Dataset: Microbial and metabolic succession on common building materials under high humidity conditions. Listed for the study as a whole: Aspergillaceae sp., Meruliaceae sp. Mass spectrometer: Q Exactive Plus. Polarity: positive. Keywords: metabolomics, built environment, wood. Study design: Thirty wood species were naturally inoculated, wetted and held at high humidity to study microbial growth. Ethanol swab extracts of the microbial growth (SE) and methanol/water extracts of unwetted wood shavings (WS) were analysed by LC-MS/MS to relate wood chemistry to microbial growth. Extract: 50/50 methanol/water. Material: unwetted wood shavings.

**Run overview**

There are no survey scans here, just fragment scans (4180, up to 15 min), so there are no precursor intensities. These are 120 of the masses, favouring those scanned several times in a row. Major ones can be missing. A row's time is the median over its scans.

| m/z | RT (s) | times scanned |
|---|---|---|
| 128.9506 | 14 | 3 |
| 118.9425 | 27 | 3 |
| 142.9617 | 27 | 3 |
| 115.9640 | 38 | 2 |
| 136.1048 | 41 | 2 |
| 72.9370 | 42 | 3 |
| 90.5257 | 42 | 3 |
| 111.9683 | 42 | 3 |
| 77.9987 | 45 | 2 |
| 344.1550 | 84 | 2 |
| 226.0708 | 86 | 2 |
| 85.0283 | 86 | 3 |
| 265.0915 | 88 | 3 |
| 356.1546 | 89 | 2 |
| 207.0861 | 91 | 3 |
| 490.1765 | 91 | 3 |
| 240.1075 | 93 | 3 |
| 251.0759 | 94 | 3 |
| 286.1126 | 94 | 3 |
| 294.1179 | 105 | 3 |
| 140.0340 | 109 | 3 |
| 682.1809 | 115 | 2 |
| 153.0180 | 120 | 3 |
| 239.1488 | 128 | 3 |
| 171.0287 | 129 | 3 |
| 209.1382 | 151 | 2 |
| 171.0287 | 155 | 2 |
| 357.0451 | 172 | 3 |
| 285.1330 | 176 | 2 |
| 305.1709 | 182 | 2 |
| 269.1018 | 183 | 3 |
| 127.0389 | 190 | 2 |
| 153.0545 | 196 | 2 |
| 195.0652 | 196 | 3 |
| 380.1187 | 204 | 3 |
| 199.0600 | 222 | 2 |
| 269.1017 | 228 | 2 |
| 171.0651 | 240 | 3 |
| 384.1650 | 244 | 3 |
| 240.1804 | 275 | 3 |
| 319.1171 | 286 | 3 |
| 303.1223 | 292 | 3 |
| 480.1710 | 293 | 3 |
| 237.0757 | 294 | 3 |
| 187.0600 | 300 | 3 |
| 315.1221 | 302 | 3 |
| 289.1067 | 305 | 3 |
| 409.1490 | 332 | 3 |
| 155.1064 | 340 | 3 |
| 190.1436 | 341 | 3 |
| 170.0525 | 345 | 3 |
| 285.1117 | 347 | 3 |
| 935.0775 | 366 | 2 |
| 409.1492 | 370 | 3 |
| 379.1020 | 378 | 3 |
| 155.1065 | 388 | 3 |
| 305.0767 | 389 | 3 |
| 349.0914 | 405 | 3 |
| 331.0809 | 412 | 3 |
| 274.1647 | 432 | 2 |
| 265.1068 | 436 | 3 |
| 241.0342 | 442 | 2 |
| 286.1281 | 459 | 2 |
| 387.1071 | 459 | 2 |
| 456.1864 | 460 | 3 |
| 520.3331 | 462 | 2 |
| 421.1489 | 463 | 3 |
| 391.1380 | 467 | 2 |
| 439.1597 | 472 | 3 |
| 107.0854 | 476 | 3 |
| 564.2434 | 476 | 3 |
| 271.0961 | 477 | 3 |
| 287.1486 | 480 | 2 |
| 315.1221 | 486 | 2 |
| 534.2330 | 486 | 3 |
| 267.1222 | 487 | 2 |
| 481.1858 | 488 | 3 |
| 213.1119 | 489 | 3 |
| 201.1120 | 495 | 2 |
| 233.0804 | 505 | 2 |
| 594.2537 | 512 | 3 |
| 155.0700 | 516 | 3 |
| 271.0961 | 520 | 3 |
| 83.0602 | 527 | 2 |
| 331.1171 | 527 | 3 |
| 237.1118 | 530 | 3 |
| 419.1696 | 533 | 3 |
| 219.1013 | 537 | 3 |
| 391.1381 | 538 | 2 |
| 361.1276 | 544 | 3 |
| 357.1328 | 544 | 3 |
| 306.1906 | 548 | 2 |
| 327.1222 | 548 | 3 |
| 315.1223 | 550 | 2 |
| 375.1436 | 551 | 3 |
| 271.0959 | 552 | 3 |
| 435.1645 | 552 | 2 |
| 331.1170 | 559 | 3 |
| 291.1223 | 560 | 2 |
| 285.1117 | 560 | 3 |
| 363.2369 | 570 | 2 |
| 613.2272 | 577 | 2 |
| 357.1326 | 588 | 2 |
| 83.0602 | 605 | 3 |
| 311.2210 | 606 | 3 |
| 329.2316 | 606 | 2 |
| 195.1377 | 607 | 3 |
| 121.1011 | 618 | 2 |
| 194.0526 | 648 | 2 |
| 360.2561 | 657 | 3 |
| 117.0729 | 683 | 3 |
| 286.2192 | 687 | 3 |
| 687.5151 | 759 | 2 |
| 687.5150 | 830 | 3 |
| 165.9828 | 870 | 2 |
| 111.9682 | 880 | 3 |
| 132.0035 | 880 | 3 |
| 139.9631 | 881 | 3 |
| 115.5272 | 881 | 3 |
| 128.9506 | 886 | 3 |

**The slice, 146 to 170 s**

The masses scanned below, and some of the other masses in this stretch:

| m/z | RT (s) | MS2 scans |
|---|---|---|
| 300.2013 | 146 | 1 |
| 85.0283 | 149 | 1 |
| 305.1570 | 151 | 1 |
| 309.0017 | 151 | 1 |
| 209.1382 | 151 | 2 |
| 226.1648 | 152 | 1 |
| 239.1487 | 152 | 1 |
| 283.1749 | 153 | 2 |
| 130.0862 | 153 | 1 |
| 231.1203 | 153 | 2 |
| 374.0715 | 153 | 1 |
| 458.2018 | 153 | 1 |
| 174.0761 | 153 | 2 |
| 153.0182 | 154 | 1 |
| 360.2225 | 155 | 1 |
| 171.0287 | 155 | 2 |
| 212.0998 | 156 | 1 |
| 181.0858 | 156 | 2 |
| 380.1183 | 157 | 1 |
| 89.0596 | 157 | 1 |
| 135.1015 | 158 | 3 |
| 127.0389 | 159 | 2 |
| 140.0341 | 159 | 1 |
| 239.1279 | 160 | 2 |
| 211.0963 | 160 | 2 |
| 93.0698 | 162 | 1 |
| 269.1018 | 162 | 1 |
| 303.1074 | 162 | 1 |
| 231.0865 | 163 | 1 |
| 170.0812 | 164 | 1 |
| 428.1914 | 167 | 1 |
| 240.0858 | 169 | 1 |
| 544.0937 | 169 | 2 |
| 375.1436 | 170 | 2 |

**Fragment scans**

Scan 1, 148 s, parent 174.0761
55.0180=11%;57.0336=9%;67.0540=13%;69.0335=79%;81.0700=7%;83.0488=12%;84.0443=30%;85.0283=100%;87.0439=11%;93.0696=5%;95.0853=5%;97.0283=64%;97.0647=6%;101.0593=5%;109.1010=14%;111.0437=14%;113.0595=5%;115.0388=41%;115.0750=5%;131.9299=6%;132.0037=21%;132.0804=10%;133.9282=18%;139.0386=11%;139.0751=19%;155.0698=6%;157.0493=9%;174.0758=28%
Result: Ion formula C7H12NO4+; adduct and structure open.
Peaks:
  55.0180 = C3H3O+
  57.0336 = C3H5O+
  67.0540 = C5H7+
  69.0335 = C4H5O+
  81.0700 = C6H9+ (loss of CH3NO4)
  83.0488 = C5H7O+ (loss of C2H5NO3)
  85.0283 = C4H5O2+ (loss of C3H7NO2)
  87.0439 = C4H7O2+ (loss of C3H5NO2)
  97.0283 = C5H5O2+ (loss of C2H7NO2)
  97.0647 = C6H9O+ (loss of CH3NO3)
  101.0593 = C5H9O2+ (loss of C2H3NO2)
  111.0437 = C6H7O2+ (loss of CH5NO2)
  113.0595 = C6H9O2+ (loss of CH3NO2)
  115.0388 = C5H7O3+ (loss of C2H5NO)
  115.0750 = C6H11O2+ (loss of CHNO2)
  139.0386 = C7H7O3+ (loss of H2O + NH3)
  157.0493 = C7H9O4+ (loss of NH3)
  174.0758 = C7H12NO4+ precursor

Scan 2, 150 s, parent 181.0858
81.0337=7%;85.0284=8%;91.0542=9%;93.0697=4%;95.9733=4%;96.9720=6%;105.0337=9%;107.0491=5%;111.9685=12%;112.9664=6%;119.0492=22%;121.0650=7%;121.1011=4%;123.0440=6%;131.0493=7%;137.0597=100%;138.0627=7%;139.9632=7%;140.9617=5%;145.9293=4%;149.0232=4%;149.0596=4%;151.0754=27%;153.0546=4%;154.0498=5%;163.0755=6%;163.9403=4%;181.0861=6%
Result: Ion formula C10H13O3+; adduct and structure open.
Peaks:
  81.0337 = C5H5O+
  85.0284 = C4H5O2+ (loss of C6H8O)
  91.0542 = C7H7+ (loss of C3H6O3)
  93.0697 = C7H9+ (loss of C3H4O3)
  105.0337 = C7H5O+ (loss of C3H8O2)
  107.0491 = C7H7O+ (loss of C3H6O2)
  119.0492 = C8H7O+ (loss of C2H6O2)
  121.0650 = C8H9O+ (loss of C2H4O2)
  123.0440 = C7H7O2+ (loss of C3H6O)
  131.0493 = C9H7O+
  137.0597 = C8H9O2+ (loss of C2H4O)
  149.0596 = C9H9O2+ (loss of CH4O)
  151.0754 = C9H11O2+ (loss of CH2O)
  153.0546 = C8H9O3+ (loss of C2H4)
  163.0755 = C10H11O2+ (loss of H2O)
  181.0861 = C10H13O3+ precursor
Candidates for C10H12O3 [M+H]+, with the chance of each:
  Coniferyl alcohol, COc1cc(C=CCO)ccc1O 12%
  not listed 88%

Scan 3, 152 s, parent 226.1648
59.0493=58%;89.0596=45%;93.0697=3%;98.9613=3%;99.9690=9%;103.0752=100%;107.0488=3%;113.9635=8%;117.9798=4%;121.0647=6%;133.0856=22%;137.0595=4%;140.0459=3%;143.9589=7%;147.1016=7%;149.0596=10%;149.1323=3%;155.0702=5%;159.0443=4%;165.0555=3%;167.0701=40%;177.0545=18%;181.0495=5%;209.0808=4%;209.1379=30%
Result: Likely COCCOCCOCCOCCO (C9H20O5, [M+NH4]+). Class: Organooxygen compounds.
Peaks:
  59.0493 = C3H7O+
  89.0596 = C4H9O2+
  103.0752 = C5H11O2+ (*CCOCCOC)
  121.0647 = C8H9O+
  133.0856 = C6H13O3+
  147.1016 = C7H15O3+ (*CCOCCOCCOC)
  209.1379 = C9H21O5+ (loss of NH3)
Candidates for C9H20O5 [M+NH4]+, with the chance of each:
  COCCOCCOCCOCCO 78%
  not listed 22%

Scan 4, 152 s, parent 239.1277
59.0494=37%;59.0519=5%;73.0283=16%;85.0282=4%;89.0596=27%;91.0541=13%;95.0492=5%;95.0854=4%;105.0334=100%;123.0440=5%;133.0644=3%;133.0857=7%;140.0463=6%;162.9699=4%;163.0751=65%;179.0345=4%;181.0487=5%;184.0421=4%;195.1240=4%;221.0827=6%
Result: Ion C13H19O4+, likely [M+H]+ of C13H18O4; structure open.
Peaks:
  59.0494 = C3H7O+
  73.0283 = C3H5O2+
  89.0596 = C4H9O2+
  91.0541 = C7H7+
  95.0492 = C6H7O+
  95.0854 = C7H11+
  105.0334 = C7H5O+
  123.0440 = C7H7O2+
  133.0857 = C6H13O3+
  163.0751 = C10H11O2+ (loss of C3H8O2)
  181.0487 = C9H9O4+ (loss of C4H10)
Candidates for C13H18O4 [M+H]+, with the chance of each:
  2-[2-(2-methoxyethoxy)ethoxy]-1-phenylethanone, COCCOCCOCC(=O)c1ccccc1 14%
  1-(2-hydroxypropoxy)propan-2-yl benzoate, CC(O)COCC(C)OC(=O)c1ccccc1 9%
  not listed 77%

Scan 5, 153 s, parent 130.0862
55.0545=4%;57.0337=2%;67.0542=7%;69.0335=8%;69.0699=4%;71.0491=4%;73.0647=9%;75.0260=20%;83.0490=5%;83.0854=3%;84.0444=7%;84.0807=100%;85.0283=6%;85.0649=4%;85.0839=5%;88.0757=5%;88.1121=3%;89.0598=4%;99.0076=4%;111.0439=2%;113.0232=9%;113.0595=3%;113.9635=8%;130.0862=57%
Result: Ion C6H12NO2+, likely [M+H]+ of C6H11NO2; structure open.
Peaks:
  67.0542 = C5H7+ (loss of CH5NO2)
  69.0335 = C4H5O+ (loss of C2H7NO)
  73.0647 = C4H9O+ (loss of C2H3NO)
  83.0490 = C5H7O+ (loss of CH5NO)
  84.0444 = C4H6NO+ (loss of C2H6O)
  84.0807 = C5H10N+ (loss of CH2O2)
  85.0283 = C4H5O2+ (loss of C2H7N)
  88.0757 = C4H10NO+ (loss of C2H2O)
  89.0598 = C4H9O2+ (loss of C2H3N)
  130.0862 = C6H12NO2+ precursor

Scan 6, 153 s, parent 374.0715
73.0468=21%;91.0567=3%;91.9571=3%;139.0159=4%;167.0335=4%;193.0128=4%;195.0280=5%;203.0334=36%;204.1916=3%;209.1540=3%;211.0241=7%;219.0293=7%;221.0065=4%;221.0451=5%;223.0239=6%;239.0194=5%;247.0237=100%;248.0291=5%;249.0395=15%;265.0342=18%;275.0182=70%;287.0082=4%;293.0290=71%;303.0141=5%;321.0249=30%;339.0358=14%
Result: Ion formula C14H16NO11+; adduct and structure open.
Peaks:
  167.0335 = C8H7O4+
  193.0128 = C9H5O5+
  195.0280 = C9H7O5+
  203.0334 = C11H7O4+
  211.0241 = C9H7O6+
  219.0293 = C11H7O5+
  221.0451 = C11H9O5+
  223.0239 = C10H7O6+
  239.0194 = C10H7O7+
  247.0237 = C12H7O6+
  249.0395 = C12H9O6+
  265.0342 = C12H9O7+
  275.0182 = C13H7O7+
  293.0290 = C13H9O8+
  321.0249 = C14H9O9+ (loss of 2 H2O + NH3)
  339.0358 = C14H11O10+ (loss of H2O + NH3)

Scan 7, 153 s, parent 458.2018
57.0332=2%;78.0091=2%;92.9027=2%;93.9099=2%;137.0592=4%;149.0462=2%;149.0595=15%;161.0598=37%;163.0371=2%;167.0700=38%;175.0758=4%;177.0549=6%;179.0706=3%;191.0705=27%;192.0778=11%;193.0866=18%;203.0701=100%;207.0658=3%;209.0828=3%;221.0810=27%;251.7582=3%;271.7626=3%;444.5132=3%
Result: Formula candidates: C21H32NO10+, score 0.80. The first would be C21H28O10 as [M+NH4]+. Under C21H32NO10+: assigned product ions: 221.0810 C12H13O4+, 203.0701 C12H11O3+, 193.0866 C11H13O3+, 191.0705 C11H11O3+, 177.0549 C10H9O3+, 175.0758 C11H11O2+, 167.0700 C9H11O3+, 161.0598 C10H9O2+, 149.0595 C9H9O2+.

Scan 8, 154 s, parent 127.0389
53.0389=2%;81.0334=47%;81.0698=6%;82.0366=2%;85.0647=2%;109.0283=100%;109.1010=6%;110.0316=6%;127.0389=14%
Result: Ion formula C6H7O3+; adduct and structure open. Class: Phenols. Possibly formed in the source.
Peaks:
  81.0334 = C5H5O+ (loss of CH2O2)
  109.0283 = C6H5O2+ (loss of H2O)
  127.0389 = C6H7O3+ precursor

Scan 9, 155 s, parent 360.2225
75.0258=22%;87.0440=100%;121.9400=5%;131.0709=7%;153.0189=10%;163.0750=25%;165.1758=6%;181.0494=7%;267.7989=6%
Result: Fragments with one fitting formula: 131.0709 C6H11O3+, 87.0440 C4H7O2+.

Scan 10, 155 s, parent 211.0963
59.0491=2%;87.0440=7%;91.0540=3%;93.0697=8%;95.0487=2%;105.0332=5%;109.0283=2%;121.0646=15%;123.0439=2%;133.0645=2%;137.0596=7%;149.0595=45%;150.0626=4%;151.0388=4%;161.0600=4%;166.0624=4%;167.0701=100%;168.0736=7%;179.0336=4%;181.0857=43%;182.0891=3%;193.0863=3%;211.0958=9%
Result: Ion formula C11H15O4+; adduct and structure open.
Peaks:
  87.0440 = C4H7O2+
  93.0697 = C7H9+
  105.0332 = C7H5O+
  121.0646 = C8H9O+ (loss of C3H6O3)
  137.0596 = C8H9O2+ (loss of C3H6O2)
  149.0595 = C9H9O2+ (loss of C2H6O2)
  161.0600 = C10H9O2+
  167.0701 = C9H11O3+ (loss of C2H4O)
  181.0857 = C10H13O3+ (loss of CH2O)
  211.0958 = C11H15O4+ precursor

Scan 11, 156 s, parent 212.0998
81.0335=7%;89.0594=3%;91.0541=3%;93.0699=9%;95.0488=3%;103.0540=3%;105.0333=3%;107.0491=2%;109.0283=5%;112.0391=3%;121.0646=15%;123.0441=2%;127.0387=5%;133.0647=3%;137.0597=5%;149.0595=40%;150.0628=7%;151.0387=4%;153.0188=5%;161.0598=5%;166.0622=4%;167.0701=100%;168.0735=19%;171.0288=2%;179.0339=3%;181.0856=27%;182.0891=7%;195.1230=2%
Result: Ion formula C11H15O4+; adduct and structure open. The selected precursor is its M+1 isotope peak.

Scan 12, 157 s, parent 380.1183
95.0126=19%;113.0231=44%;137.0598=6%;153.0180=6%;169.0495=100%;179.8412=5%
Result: Ion formula C14H22NO11+; adduct and structure open.
Peaks:
  95.0126 = C5H3O2+
  113.0231 = C5H5O3+
  137.0598 = C8H9O2+
  153.0180 = C7H5O4+
  169.0495 = C8H9O4+

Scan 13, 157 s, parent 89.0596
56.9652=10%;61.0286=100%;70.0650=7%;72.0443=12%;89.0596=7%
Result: Ion formula C4H9O2+; adduct and structure open. Possibly formed in the source.
Peaks:
  61.0286 = C2H5O2+ (loss of C2H4)
  89.0596 = C4H9O2+ precursor

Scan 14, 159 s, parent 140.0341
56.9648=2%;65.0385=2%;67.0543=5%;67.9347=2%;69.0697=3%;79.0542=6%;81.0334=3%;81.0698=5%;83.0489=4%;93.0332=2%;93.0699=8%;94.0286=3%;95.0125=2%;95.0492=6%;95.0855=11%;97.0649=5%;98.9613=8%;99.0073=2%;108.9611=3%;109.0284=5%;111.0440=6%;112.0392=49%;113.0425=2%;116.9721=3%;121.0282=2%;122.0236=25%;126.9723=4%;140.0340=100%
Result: Ion C6H6NO3+, likely [M+H]+ of C6H5NO3; structure open.
Peaks:
  65.0385 = C5H5+ (loss of CHNO3)
  81.0334 = C5H5O+ (loss of CHNO2)
  94.0286 = C5H4NO+ (loss of CH2O2)
  95.0125 = C5H3O2+ (loss of CH3NO)
  99.0073 = C4H3O3+ (loss of C2H3N)
  112.0392 = C5H6NO2+ (loss of CO)
  122.0236 = C6H4NO2+ (loss of H2O)
  140.0340 = C6H6NO3+ precursor
Candidates for C6H5NO3 [M+H]+, with the chance of each:
  5-Hydroxypicolinic acid, O=C(O)c1ccc(O)cn1 16%
  2-oxo-3H-pyridine-6-carboxylic acid, O=C1CC=CC(C(=O)O)=N1 3%
  not listed 81%

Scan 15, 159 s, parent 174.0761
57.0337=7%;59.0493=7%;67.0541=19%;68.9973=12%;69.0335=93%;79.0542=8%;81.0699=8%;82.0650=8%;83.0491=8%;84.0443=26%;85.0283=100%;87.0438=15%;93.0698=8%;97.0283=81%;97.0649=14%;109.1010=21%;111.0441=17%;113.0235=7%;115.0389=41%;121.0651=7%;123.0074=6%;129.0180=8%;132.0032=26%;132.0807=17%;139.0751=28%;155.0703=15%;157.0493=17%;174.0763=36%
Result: Ion formula C7H12NO4+; adduct and structure open.
Peaks:
  57.0337 = C3H5O+
  59.0493 = C3H7O+
  67.0541 = C5H7+
  68.9973 = C3HO2+
  69.0335 = C4H5O+
  79.0542 = C6H7+ (loss of CH5NO4)
  81.0699 = C6H9+ (loss of CH3NO4)
  83.0491 = C5H7O+ (loss of C2H5NO3)
  85.0283 = C4H5O2+ (loss of C3H7NO2)
  87.0438 = C4H7O2+ (loss of C3H5NO2)
  97.0283 = C5H5O2+ (loss of C2H7NO2)
  97.0649 = C6H9O+ (loss of CH3NO3)
  111.0441 = C6H7O2+ (loss of CH5NO2)
  113.0235 = C5H5O3+ (loss of C2H7NO)
  115.0389 = C5H7O3+ (loss of C2H5NO)
  129.0180 = C5H5O4+ (loss of C2H7N)
  157.0493 = C7H9O4+ (loss of NH3)
  174.0763 = C7H12NO4+ precursor

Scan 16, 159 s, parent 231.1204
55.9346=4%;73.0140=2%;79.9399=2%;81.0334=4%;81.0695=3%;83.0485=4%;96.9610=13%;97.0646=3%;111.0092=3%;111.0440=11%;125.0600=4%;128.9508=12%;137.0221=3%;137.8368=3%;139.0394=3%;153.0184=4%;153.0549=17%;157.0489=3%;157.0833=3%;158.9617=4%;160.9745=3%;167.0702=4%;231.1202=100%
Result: Comes out with scan 3, and together they fit one molecule, C9H20O5, as [M+NH4]+ there and [M+Na]+ here. The ion is then C9H20NaO5+.

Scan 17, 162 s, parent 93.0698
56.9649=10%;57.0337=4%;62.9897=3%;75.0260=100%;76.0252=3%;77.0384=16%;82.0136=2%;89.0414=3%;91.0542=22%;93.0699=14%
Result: Ion formula C7H9+; adduct and structure open. Much of the strong signal is not assigned to this ion.

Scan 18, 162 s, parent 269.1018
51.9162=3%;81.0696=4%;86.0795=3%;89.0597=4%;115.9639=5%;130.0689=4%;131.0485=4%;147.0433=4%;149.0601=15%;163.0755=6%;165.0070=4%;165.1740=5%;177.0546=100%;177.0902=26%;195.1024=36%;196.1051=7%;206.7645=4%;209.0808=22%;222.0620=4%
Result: Ion C13H17O6+, likely [M+H]+ of C13H16O6; structure open.
Peaks:
  147.0433 = C9H7O2+
  149.0601 = C9H9O2+
  163.0755 = C10H11O2+
  177.0546 = C10H9O3+ (loss of C3H8O3)
  177.0902 = C11H13O2+ (loss of C2H4O4)
  209.0808 = C11H13O4+ (loss of C2H4O2)
Candidates for C13H16O6 [M+H]+, with the chance of each:
  genipin 10-acetate, COC(=O)C1=COC(O)C2C(COC(C)=O)=CCC12 8%
  COC(=O)C1=COC(OC(C)=O)C2C(C=O)CCC12 8%
  not listed 84%

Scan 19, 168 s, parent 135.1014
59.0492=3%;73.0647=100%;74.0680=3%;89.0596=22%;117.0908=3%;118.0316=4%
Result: Likely 2-(2-Ethoxyethoxy)ethanol, CCOCCOCCO (C6H14O3, [M+H]+). Class: Organooxygen compounds.
Peaks:
  73.0647 = C4H9O+ (*CCOCC)
  89.0596 = C4H9O2+ (loss of C2H6O)
Candidates for C6H14O3 [M+H]+, with the chance of each:
  2-(2-Ethoxyethoxy)ethanol, CCOCCOCCO 80%
  not listed 20%

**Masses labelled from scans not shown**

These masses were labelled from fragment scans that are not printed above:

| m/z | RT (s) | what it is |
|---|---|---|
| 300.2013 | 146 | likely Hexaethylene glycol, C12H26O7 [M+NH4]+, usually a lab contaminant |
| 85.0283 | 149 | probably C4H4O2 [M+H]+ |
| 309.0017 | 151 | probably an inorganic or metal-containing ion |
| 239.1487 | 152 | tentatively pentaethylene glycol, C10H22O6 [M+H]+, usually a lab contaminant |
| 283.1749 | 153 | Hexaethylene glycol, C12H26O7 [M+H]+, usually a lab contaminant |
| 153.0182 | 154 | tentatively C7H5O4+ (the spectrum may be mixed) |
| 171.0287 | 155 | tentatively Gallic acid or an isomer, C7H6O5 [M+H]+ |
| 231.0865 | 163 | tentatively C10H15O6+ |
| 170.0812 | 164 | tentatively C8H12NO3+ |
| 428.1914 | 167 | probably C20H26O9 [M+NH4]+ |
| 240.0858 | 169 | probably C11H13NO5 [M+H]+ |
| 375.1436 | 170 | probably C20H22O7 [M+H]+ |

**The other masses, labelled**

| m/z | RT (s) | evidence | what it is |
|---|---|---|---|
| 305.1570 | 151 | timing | probably [M+Na]+ of the molecule that gives 283.1749 (Hexaethylene glycol), usually a lab contaminant |
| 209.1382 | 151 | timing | probably [M+H]+ of the molecule that gives 226.1648 (likely COCCOCCOCCOCCO), usually a lab contaminant |
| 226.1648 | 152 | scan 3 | likely COCCOCCOCCOCCO, C9H20O5 [M+NH4]+, usually a lab contaminant |
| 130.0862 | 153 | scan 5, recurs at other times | probably C6H11NO2 [M+H]+ (perhaps background, or a peak's tail) |
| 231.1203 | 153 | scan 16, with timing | probably [M+Na]+ of the molecule that gives 226.1648 (likely COCCOCCOCCOCCO), usually a lab contaminant |
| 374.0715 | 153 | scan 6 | C14H16NO11+ |
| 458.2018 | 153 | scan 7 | no label |
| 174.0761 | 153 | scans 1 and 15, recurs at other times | C7H12NO4+ (perhaps background, or a peak's tail) |
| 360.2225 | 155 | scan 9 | no label |
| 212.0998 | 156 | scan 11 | perhaps an isotope peak of C11H15O4+ |
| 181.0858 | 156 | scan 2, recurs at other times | C10H13O3+ (perhaps background, or a peak's tail) |
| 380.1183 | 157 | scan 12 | C14H22NO11+ |
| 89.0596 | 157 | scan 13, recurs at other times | C4H9O2+ (perhaps background, or a peak's tail) |
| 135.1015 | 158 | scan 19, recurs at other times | likely 2-(2-Ethoxyethoxy)ethanol, C6H14O3 [M+H]+, usually a lab contaminant (perhaps background, or a peak's tail) |
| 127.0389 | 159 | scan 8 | C6H7O3+ |
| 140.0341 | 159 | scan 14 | probably C6H5NO3 [M+H]+ |
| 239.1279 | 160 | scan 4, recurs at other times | probably C13H18O4 [M+H]+ (perhaps background, or a peak's tail) |
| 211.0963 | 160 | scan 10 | C11H15O4+ |
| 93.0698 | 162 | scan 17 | probably C7H9+ (the spectrum may be mixed) |
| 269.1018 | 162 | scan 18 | probably C13H16O6 [M+H]+ |
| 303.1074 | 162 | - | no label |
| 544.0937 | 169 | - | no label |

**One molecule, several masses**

- At 152 s, 3 masses probably come from one molecule, likely COCCOCCOCCOCCO (C9H20O5), usually a lab contaminant: 226.1648 [M+NH4]+, 209.1382 [M+H]+ and 231.1203 [M+Na]+.
- At 153 s, 2 masses probably come from one molecule, Hexaethylene glycol (C12H26O7), usually a lab contaminant: 283.1749 [M+H]+ and 305.1570 [M+Na]+.